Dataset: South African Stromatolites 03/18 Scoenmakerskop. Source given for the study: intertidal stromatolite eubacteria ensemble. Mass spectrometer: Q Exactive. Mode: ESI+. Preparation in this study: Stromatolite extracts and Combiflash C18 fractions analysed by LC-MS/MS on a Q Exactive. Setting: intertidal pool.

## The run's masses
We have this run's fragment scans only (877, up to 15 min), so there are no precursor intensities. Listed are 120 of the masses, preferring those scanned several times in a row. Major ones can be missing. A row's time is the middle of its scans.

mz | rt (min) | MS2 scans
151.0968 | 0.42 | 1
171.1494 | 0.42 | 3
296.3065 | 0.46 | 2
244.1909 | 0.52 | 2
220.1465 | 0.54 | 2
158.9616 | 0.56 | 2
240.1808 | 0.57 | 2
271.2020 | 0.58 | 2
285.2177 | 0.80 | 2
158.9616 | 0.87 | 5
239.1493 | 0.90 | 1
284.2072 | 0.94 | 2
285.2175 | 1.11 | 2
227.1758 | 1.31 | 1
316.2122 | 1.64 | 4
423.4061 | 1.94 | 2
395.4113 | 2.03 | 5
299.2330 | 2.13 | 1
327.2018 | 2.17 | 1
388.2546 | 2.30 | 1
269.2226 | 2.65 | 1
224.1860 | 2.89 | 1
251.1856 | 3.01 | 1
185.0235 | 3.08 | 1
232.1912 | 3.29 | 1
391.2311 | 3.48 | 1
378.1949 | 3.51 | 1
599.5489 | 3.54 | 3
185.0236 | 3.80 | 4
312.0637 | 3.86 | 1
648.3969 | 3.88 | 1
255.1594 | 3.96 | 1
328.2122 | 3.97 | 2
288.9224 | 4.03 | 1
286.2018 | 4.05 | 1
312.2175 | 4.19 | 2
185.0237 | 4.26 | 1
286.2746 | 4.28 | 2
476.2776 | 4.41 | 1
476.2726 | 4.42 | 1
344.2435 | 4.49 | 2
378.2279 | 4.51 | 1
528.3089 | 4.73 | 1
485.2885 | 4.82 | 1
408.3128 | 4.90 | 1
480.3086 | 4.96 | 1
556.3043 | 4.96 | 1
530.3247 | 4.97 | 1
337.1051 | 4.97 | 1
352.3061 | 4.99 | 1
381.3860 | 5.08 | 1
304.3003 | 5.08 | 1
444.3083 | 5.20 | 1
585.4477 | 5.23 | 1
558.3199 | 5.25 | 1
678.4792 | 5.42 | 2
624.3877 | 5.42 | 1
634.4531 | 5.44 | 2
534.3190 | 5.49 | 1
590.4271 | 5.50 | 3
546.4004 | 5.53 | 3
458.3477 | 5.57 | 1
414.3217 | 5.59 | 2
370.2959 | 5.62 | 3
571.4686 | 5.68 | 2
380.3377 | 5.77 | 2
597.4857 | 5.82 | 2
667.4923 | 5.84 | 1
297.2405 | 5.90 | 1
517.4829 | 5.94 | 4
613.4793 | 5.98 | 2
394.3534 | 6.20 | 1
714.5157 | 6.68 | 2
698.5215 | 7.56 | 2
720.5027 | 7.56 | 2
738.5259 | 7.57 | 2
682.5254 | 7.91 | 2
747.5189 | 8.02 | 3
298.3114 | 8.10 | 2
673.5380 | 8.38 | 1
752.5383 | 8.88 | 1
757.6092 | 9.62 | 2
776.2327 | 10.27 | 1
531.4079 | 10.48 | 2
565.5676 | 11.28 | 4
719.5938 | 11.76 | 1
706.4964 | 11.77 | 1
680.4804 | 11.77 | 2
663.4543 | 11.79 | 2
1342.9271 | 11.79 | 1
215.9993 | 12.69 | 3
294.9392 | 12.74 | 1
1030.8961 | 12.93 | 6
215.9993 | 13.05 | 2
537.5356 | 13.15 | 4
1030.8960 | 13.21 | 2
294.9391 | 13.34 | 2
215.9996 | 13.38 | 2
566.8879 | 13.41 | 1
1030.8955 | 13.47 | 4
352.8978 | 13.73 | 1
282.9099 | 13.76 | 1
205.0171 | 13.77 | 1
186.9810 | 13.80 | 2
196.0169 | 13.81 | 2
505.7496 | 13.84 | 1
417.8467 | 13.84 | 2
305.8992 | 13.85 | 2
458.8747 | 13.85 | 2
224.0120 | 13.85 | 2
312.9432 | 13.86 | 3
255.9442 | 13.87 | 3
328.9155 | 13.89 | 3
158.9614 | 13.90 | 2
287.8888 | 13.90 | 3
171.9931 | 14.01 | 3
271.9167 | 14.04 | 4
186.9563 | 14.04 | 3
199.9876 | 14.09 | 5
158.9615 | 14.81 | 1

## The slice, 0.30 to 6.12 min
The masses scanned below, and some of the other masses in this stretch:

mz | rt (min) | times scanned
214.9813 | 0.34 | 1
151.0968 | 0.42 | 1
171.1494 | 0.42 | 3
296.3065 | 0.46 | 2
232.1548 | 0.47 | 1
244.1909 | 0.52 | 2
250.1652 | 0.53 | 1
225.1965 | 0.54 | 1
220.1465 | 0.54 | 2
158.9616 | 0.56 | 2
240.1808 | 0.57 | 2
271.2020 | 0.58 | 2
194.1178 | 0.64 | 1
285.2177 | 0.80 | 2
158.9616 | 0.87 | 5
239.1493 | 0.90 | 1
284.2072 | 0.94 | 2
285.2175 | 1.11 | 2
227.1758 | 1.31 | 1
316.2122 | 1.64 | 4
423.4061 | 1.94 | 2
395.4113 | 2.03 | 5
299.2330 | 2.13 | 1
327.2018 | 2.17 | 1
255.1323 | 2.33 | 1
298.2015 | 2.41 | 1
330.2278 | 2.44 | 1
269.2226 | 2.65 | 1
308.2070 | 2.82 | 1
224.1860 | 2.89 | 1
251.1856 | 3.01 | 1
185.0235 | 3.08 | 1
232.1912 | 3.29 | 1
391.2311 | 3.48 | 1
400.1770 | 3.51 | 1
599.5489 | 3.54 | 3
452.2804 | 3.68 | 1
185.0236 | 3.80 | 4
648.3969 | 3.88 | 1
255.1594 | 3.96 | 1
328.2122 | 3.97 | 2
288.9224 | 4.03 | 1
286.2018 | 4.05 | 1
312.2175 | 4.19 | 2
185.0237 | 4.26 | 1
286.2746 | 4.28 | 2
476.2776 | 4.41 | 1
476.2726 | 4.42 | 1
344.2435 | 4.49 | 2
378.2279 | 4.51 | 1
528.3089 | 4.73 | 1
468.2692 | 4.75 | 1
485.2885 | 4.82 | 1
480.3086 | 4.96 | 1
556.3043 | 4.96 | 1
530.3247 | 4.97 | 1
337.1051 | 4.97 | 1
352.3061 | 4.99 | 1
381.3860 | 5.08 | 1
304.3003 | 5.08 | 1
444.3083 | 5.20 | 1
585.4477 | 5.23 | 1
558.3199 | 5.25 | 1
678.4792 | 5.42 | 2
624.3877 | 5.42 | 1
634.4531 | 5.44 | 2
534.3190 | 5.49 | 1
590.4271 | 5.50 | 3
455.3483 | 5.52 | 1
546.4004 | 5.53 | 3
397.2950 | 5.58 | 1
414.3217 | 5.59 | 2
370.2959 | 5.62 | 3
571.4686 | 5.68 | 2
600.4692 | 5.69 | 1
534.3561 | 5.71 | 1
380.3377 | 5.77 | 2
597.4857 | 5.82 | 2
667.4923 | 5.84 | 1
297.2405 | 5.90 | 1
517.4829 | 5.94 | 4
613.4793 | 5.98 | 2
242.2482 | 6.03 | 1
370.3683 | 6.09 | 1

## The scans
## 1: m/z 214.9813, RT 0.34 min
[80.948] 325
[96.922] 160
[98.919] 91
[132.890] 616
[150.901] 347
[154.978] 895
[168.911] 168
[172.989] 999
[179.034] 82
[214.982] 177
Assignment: Likely inorganic or metal-containing ion.

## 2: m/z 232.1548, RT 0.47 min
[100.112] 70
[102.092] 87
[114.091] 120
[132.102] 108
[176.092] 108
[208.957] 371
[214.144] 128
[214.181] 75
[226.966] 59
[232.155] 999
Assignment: Ion formula C11H22NO4+; adduct and structure open. This ion alone may not settle the call.
Peaks: 100.112: C6H14N+; 102.092: C5H12NO+; 114.091: C6H12NO+; 132.102: C6H14NO2+; 176.092: C7H14NO4+; 214.144: C11H20NO3+; 232.155: precursor

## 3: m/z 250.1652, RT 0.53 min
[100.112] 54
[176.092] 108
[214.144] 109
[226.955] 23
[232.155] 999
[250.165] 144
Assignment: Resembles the [M+H]+ spectrum of *NC(C=O)C(O)C(O)C(O)CO with * = one 10:1 alkyl chain (m/z 318.2275); the precursor differs by -C5H8. That gives C11H23NO5 ([M+H]+). Treat the relationship as a lead only.
Peaks: 100.112: C6H14N+; 176.092: C7H14NO4+; 214.144: C11H20NO3+; 232.155: C11H22NO4+; 250.165: precursor

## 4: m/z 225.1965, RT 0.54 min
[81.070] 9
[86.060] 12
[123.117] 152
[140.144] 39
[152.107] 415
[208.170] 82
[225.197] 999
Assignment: Ion C13H25N2O+, likely [M+H]+ of C13H24N2O; structure open.
Structure candidates for C13H24N2O [M+H]+, most likely first: C=C(C)C(=O)NC1CC(C)(C)NC(C)(C)C1 (47%); 1-(2,2,6,6-tetramethylpiperidin-4-yl)pyrrolidin-2-one, CC1(C)CC(N2CCCC2=O)CC(C)(C)N1 (20%); N-(2,2,6,6-tetramethylpiperidin-4-yl)but-2-enamide, CC=CC(=O)NC1CC(C)(C)NC(C)(C)C1 (6%); CC1(C)CC(NC(=O)C2CC2)CC(C)(C)N1 (4%); not listed (23%)
Peaks: 123.117: C9H15+; 140.144: C9H18N+; 152.107: C9H14NO+; 208.170: C13H22NO+; 225.197: precursor

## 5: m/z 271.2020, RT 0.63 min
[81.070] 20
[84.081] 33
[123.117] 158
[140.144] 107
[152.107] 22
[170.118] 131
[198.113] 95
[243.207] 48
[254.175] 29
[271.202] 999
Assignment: Ion C14H27N2O3+, likely [M+H]+ of C14H26N2O3; structure open.
Structure candidates for C14H26N2O3 [M+H]+, most likely first: CC1(C)CC(N(C=O)CCCC(=O)O)CC(C)(C)N1 (in silico) (16%); CC1(C)CC(NC(=O)CCCC(=O)O)CC(C)(C)N1 (5%); not listed (79%)
Peaks: 81.070: C6H9+; 84.081: C5H10N+; 123.117: C9H15+; 140.144: C9H18N+; 152.107: C9H14NO+; 170.118: C9H16NO2+; 198.113: C10H16NO3+; 243.207: C13H27N2O2+; 254.175: C14H24NO3+; 271.202: precursor

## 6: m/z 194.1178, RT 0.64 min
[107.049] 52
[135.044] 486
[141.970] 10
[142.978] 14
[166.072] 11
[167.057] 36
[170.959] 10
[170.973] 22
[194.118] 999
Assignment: Ion formula C11H16NO2+; adduct and structure open.
Peaks: 107.049: C7H7O+; 135.044: C8H7O2+; 194.118: precursor

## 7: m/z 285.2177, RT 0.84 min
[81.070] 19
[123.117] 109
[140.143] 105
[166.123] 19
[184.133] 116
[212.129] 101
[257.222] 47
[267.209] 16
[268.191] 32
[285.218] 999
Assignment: Tentative composition C15H29N2O3+.
Peaks: 81.070: C6H9+; 123.117: C9H15+; 140.143: C9H18N+; 166.123: C10H16NO+; 184.133: C10H18NO2+; 212.129: C11H18NO3+; 257.222: C14H29N2O2+; 268.191: C15H26NO3+; 285.218: precursor

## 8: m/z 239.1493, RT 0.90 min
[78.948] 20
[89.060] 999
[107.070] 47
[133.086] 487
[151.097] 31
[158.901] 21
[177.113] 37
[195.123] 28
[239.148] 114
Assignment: Ion formula C10H23O6+; adduct and structure open. May be an in-source fragment.
Peaks: 89.060: C4H9O2+; 107.070: C4H11O3+; 133.086: C6H13O3+; 239.148: precursor

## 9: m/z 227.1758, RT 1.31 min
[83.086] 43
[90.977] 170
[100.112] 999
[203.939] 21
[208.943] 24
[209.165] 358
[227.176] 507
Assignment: Ion formula C12H23N2O2+; adduct and structure open.
Peaks: 83.086: C6H11+; 100.112: C6H14N+; 209.165: C12H21N2O+; 227.176: precursor

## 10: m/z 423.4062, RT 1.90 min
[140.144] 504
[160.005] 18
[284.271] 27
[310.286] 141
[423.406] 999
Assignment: Ion C25H51N4O+, likely [M+H]+ of C25H50N4O; structure open.
Structure candidates for C25H50N4O [M+H]+, most likely first: CC1(C)CC(NCCCCCCN(C=O)C2CC(C)(C)NC(C)(C)C2)CC(C)(C)N1 (6%); 2,7-bis[(2,2,6,6-tetramethylpiperidin-4-yl)amino]heptanal, CC1(C)CC(NCCCCCC(C=O)NC2CC(C)(C)NC(C)(C)C2)CC(C)(C)N1 (5%); not listed (89%)
Peaks: 140.144: C9H18N+; 310.286: C18H36N3O+; 423.406: precursor

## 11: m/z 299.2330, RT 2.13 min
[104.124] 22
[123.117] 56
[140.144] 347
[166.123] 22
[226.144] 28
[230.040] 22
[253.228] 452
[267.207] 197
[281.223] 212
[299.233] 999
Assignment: Ion formula C16H31N2O3+; adduct and structure open.
Peaks: 123.117: C9H15+; 140.144: C9H18N+; 166.123: C10H16NO+; 226.144: C12H20NO3+; 253.228: C15H29N2O+; 267.207: C15H27N2O2+; 281.223: C16H29N2O2+; 299.233: precursor

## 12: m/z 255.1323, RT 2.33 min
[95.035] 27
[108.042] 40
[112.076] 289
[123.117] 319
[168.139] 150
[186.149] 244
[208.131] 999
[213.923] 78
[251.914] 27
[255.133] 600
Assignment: Low-mass fragments fit 168.139 C10H18NO+, 123.117 C9H15+, 112.076 C6H10NO+.

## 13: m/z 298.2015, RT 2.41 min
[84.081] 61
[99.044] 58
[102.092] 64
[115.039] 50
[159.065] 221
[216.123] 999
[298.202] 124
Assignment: Ion formula C16H28NO4+; adduct and structure open.
Peaks: 84.081: C5H10N+; 99.044: C5H7O2+; 102.092: C5H12NO+; 115.039: C5H7O3+; 159.065: C7H11O4+; 216.123: C10H18NO4+; 298.202: precursor

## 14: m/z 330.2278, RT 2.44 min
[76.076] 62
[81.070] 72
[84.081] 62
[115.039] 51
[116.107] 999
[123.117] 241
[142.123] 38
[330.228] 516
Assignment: Ion C17H32NO5+, likely [M+H]+ of C17H31NO5; structure open.
Structure candidates for C17H31NO5 [M+H]+, most likely first: COCCN1C(C)(C)CC(OC(=O)CCCC(=O)O)CC1(C)C (in silico) (9%); COCCN1C(C)(C)CC(OC(=O)CCC(=O)OC)CC1(C)C (in silico) (6%); not listed (85%)
Peaks: 76.076: C3H10NO+; 81.070: C6H9+; 84.081: C5H10N+; 115.039: C5H7O3+; 116.107: C6H14NO+; 123.117: C9H15+; 330.228: precursor

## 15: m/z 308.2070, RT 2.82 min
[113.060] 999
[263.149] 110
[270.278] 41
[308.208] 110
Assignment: Tentative composition C14H30NO6+.
Peaks: 113.060: C6H9O2+; 263.149: C12H23O6+; 308.208: precursor

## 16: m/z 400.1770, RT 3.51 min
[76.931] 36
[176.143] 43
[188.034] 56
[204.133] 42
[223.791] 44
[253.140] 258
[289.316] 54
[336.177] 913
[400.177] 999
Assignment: Ion C17H31NNaO6S+, likely [M+Na]+ of C17H31NO6S; structure open.

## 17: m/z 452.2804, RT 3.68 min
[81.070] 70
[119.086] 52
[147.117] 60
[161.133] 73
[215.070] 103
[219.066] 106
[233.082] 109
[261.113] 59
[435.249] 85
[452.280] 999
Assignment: Tentative composition C28H38NO4+.
Peaks: 81.070: C6H9+; 119.086: C9H11+; 147.117: C11H15+; 161.133: C12H17+; 215.070: C13H11O3+; 219.066: C12H11O4+; 233.082: C13H13O4+; 261.113: C15H17O4+; 452.280: precursor

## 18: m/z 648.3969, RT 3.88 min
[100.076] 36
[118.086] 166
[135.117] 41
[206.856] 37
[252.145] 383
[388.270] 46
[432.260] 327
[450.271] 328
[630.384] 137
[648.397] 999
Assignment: Formula candidates: C32H58NO12+ 0.85. Top candidate: [M+H]+ of C32H57NO12. Assuming C32H58NO12+: assigned product ions: 630.384 C32H56NO11+, 450.271 C21H40NO9+, 432.260 C21H38NO8+, 388.270 C20H38NO6+, 252.145 C10H22NO6+, 135.117 C10H15+, 118.086 C5H12NO2+, 100.076 C5H10NO+.

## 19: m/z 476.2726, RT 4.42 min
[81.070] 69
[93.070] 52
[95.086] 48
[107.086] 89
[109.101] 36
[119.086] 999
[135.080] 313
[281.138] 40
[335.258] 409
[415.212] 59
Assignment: Low-mass fragments fit 135.080 C9H11O+, 119.086 C9H11+, 107.086 C8H11+, 93.070 C7H9+, 81.070 C6H9+.

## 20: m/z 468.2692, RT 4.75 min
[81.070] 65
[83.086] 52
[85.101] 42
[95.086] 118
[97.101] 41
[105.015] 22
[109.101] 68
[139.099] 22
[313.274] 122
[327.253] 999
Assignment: Low-mass fragments fit 109.101 C8H13+, 95.086 C7H11+, 83.086 C6H11+, 81.070 C6H9+.

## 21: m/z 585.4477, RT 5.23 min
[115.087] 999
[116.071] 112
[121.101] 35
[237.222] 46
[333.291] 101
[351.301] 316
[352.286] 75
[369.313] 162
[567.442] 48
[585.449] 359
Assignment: Ion C32H61N2O7+, likely [M+H]+ of C32H60N2O7; structure open.
Peaks: 115.087: C5H11N2O+; 116.071: C5H10NO2+; 237.222: C16H29O+; 333.291: C21H37N2O+; 351.301: C21H39N2O2+; 352.286: C21H38NO3+; 369.313: C21H41N2O3+; 585.449: precursor

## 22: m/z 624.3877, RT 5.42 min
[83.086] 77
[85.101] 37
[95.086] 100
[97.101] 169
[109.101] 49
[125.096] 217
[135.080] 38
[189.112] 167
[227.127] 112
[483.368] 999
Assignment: Ion formula C30H59NO10P+; adduct and structure open.
Peaks: 83.086: C6H11+; 95.086: C7H11+; 97.101: C7H13+; 109.101: C8H13+; 125.096: C8H13O+; 189.112: C9H17O4+; 227.127: C12H19O4+; 483.368: C28H51O6+

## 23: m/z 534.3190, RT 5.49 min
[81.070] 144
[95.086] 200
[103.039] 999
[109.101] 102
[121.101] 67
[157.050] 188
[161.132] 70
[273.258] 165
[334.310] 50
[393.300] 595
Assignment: Ion formula C26H49NO8P+; adduct and structure open. Class: Glycerophospholipids.
Peaks: 81.070: C6H9+; 95.086: C7H11+; 103.039: C4H7O3+; 109.101: C8H13+; 121.101: C9H13+; 157.050: C7H9O4+; 161.132: C12H17+; 273.258: C20H33+; 334.310: C22H40NO+; 393.300: C24H41O4+

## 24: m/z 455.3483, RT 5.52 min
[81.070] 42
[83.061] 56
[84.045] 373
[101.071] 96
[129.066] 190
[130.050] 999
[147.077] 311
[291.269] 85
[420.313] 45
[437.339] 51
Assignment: Ion C25H47N2O5+, likely [M+H]+ of C25H46N2O5; structure open.
Peaks: 81.070: C6H9+; 83.061: C4H7N2+; 84.045: C4H6NO+; 101.071: C4H9N2O+; 129.066: C5H9N2O2+; 130.050: C5H8NO3+; 147.077: C5H11N2O3+; 291.269: C20H35O+; 437.339: C25H45N2O4+

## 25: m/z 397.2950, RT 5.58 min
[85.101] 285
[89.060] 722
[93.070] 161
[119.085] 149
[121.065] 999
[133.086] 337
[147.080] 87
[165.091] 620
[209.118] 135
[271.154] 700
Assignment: Ion formula C23H41O5+; adduct and structure open.
Peaks: 85.101: C6H13+; 93.070: C7H9+; 119.085: C9H11+; 121.065: C8H9O+; 147.080: C10H11O+; 165.091: C10H13O2+; 209.118: C12H17O3+; 271.154: C14H23O5+

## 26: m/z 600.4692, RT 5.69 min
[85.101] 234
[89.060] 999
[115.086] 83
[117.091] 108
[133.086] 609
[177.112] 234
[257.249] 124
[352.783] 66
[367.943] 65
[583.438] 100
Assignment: Ion C30H66NO10+, likely [M+NH4]+ of C30H62O10; structure open.
Structure candidates for C30H62O10 [M+NH4]+, most likely first: CCCCCCCCCCOCC(C)OCC(C)OCCOCCOCCOCCOCCOCCOCCO (51%); Polidocanol, CCCCCCCCCCCCOCCOCCOCCOCCOCCOCCOCCOCCOCCO (3%); not listed (46%)
Peaks: 85.101: C6H13+; 89.060: C4H9O2+; 117.091: C6H13O2+; 133.086: C6H13O3+; 177.112: C8H17O4+; 257.249: C16H33O2+

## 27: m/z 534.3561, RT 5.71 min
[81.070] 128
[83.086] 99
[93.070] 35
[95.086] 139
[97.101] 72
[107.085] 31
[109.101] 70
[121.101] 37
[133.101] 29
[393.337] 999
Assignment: Level 3: LPE 22:2 | C27H52NO7P | [M+H]+.
Peaks: 81.070: C6H9+; 83.086: C6H11+; 95.086: C7H11+; 97.101: C7H13+; 109.101: C8H13+; 393.337: C25H45O3+

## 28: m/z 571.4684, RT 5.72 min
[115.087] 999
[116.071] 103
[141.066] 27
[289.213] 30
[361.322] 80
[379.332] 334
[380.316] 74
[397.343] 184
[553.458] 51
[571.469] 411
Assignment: Ion C32H63N2O6+, likely [M+H]+ of C32H62N2O6; structure open.
Peaks: 115.087: C5H11N2O+; 116.071: C5H10NO2+; 379.332: C23H43N2O2+; 380.316: C23H42NO3+; 397.343: C23H45N2O3+; 553.458: C32H61N2O5+; 571.469: precursor

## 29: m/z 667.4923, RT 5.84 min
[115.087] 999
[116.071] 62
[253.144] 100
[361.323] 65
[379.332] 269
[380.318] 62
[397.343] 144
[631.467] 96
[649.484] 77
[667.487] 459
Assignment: Low-mass fragments fit 116.071 C5H10NO2+, 115.087 C5H11N2O+.

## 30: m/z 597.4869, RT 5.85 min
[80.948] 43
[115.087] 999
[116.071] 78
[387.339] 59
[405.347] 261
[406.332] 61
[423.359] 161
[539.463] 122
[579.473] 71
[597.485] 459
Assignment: Ion C34H65N2O6+, likely [M+H]+ of C34H64N2O6; structure open.
Peaks: 115.087: C5H11N2O+; 116.071: C5H10NO2+; 405.347: C25H45N2O2+; 406.332: C25H44NO3+; 423.359: C25H47N2O3+; 579.473: C34H63N2O5+; 597.485: precursor

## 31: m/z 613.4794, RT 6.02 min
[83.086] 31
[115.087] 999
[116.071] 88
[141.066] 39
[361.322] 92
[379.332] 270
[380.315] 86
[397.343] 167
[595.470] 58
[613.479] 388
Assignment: Formula only (level 4): C34H64N2O7, [M+H]+.
Peaks: 115.087: C5H11N2O+; 116.071: C5H10NO2+; 361.322: C23H41N2O+; 379.332: C23H43N2O2+; 397.343: C23H45N2O3+; 595.470: C34H63N2O6+; 613.479: precursor

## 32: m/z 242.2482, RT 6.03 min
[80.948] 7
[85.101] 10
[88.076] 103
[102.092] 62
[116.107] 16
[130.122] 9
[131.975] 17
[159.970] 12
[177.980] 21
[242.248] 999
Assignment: Ion C15H32NO+, likely [M+H]+ of C15H31NO; structure open.
Structure candidates for C15H31NO [M+H]+, most likely first: Pentadecanamide, CCCCCCCCCCCCCCC(N)=O (27%); not listed (73%)
Peaks: 85.101: C6H13+; 88.076: C4H10NO+; 102.092: C5H12NO+; 116.107: C6H14NO+; 130.122: C7H16NO+; 242.248: precursor

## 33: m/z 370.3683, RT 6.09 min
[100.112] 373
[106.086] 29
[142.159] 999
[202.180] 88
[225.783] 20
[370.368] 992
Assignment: Ion C23H48NO2+, likely [M+H]+ of C23H47NO2; structure open.
Structure candidates for C23H47NO2 [M+H]+, most likely first: CCCCCCCCCCCCOC(=O)CCN(CCCC)CCCC (in silico) (15%); not listed (85%)
Peaks: 100.112: C6H14N+; 142.159: C9H20N+; 202.180: C11H24NO2+; 370.368: precursor

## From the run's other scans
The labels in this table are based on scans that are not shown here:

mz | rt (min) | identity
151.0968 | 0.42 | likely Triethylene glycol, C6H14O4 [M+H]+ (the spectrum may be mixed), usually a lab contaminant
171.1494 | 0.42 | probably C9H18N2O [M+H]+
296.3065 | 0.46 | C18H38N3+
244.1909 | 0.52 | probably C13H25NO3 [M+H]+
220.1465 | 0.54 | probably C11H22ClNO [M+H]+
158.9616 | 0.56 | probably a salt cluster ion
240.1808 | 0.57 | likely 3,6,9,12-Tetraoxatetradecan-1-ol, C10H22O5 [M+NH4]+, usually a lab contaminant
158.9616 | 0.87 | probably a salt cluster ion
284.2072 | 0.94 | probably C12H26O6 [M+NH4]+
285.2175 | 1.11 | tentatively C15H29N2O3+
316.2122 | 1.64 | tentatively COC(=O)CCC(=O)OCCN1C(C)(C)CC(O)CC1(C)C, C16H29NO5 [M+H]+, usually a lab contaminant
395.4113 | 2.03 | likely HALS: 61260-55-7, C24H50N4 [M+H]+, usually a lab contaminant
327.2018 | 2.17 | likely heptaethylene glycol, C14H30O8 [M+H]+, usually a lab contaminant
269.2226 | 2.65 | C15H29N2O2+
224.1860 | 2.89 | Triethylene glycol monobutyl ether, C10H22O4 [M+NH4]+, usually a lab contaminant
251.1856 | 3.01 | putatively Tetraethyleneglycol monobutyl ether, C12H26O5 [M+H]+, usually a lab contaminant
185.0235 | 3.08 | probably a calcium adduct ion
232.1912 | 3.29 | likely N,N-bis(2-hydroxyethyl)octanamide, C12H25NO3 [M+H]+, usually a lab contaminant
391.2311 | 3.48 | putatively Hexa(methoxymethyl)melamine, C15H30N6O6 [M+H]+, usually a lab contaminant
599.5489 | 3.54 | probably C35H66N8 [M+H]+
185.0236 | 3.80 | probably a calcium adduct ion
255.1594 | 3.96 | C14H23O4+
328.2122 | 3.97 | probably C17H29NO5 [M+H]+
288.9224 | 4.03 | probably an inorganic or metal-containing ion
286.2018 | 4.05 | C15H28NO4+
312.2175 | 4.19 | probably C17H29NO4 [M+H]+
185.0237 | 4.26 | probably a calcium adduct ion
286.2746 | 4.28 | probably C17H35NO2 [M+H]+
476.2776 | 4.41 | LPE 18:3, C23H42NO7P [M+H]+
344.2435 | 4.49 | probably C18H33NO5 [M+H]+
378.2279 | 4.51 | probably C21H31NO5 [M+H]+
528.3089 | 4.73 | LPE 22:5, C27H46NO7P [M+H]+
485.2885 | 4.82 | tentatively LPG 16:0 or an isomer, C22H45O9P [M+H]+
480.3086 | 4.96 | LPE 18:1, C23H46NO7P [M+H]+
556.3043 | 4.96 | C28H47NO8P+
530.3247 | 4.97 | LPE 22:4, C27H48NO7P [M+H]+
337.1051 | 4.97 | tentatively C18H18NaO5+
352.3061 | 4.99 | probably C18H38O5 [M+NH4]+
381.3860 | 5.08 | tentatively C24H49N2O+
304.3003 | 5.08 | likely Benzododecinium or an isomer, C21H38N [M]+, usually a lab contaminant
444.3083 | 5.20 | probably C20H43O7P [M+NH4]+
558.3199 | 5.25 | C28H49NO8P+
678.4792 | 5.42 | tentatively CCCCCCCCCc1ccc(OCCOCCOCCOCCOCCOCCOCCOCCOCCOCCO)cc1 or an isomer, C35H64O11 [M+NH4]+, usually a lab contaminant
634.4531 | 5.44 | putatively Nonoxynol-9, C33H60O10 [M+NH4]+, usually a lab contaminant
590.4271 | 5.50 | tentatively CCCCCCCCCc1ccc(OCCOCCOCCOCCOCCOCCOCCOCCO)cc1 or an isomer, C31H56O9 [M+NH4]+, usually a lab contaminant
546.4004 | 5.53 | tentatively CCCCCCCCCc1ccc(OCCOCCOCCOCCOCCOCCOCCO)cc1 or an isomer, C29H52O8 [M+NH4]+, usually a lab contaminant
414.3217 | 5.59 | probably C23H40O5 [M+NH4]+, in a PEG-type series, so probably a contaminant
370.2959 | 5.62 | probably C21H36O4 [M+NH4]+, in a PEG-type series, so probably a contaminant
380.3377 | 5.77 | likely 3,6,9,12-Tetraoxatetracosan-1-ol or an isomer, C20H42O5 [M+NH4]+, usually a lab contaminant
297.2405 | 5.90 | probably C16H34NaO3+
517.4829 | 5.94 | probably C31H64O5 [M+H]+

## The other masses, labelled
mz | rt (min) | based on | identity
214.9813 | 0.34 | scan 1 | probably an inorganic or metal-containing ion
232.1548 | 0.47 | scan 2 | probably C11H22NO4+
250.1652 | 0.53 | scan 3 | probably C11H23NO5 [M+H]+
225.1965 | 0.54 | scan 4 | probably C13H24N2O [M+H]+
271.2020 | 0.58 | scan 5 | probably C14H26N2O3 [M+H]+
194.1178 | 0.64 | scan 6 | C11H16NO2+
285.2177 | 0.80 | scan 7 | tentatively C15H29N2O3+
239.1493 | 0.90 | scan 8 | C10H23O6+
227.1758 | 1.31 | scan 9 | C12H23N2O2+
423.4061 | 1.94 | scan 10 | probably C25H50N4O [M+H]+
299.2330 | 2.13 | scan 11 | C16H31N2O3+
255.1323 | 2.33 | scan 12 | unknown
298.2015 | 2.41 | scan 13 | C16H28NO4+
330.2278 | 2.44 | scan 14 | probably C17H31NO5 [M+H]+
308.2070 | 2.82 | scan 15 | tentatively C14H30NO6+
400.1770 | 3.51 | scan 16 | probably C17H31NO6S [M+Na]+
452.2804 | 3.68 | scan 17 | tentatively C28H38NO4+
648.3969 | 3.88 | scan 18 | unknown
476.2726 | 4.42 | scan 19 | unknown
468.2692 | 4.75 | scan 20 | unknown
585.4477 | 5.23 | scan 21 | probably C32H60N2O7 [M+H]+
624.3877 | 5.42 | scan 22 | C30H59NO10P+
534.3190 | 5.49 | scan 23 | C26H49NO8P+
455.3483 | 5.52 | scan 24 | probably C25H46N2O5 [M+H]+
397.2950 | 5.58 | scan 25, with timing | probably [M+H]+ of the molecule that gives 414.3217 (C23H40O5), in a PEG-type series, so probably a contaminant
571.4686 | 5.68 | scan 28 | probably C32H62N2O6 [M+H]+
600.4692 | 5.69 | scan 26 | probably C30H62O10 [M+NH4]+
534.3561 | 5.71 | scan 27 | LPE 22:2, C27H52NO7P [M+H]+
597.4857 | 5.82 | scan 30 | probably C34H64N2O6 [M+H]+
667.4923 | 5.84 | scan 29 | unknown
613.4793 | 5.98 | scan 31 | probably C34H64N2O7 [M+H]+
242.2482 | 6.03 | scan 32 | probably C15H31NO [M+H]+
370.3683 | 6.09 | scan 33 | probably C23H47NO2 [M+H]+

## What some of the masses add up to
- At 5.59 min, 2 masses probably come from one molecule, C23H40O5, in a PEG-type series, so probably a contaminant: 414.3217 [M+NH4]+ and 397.2950 [M+H]+.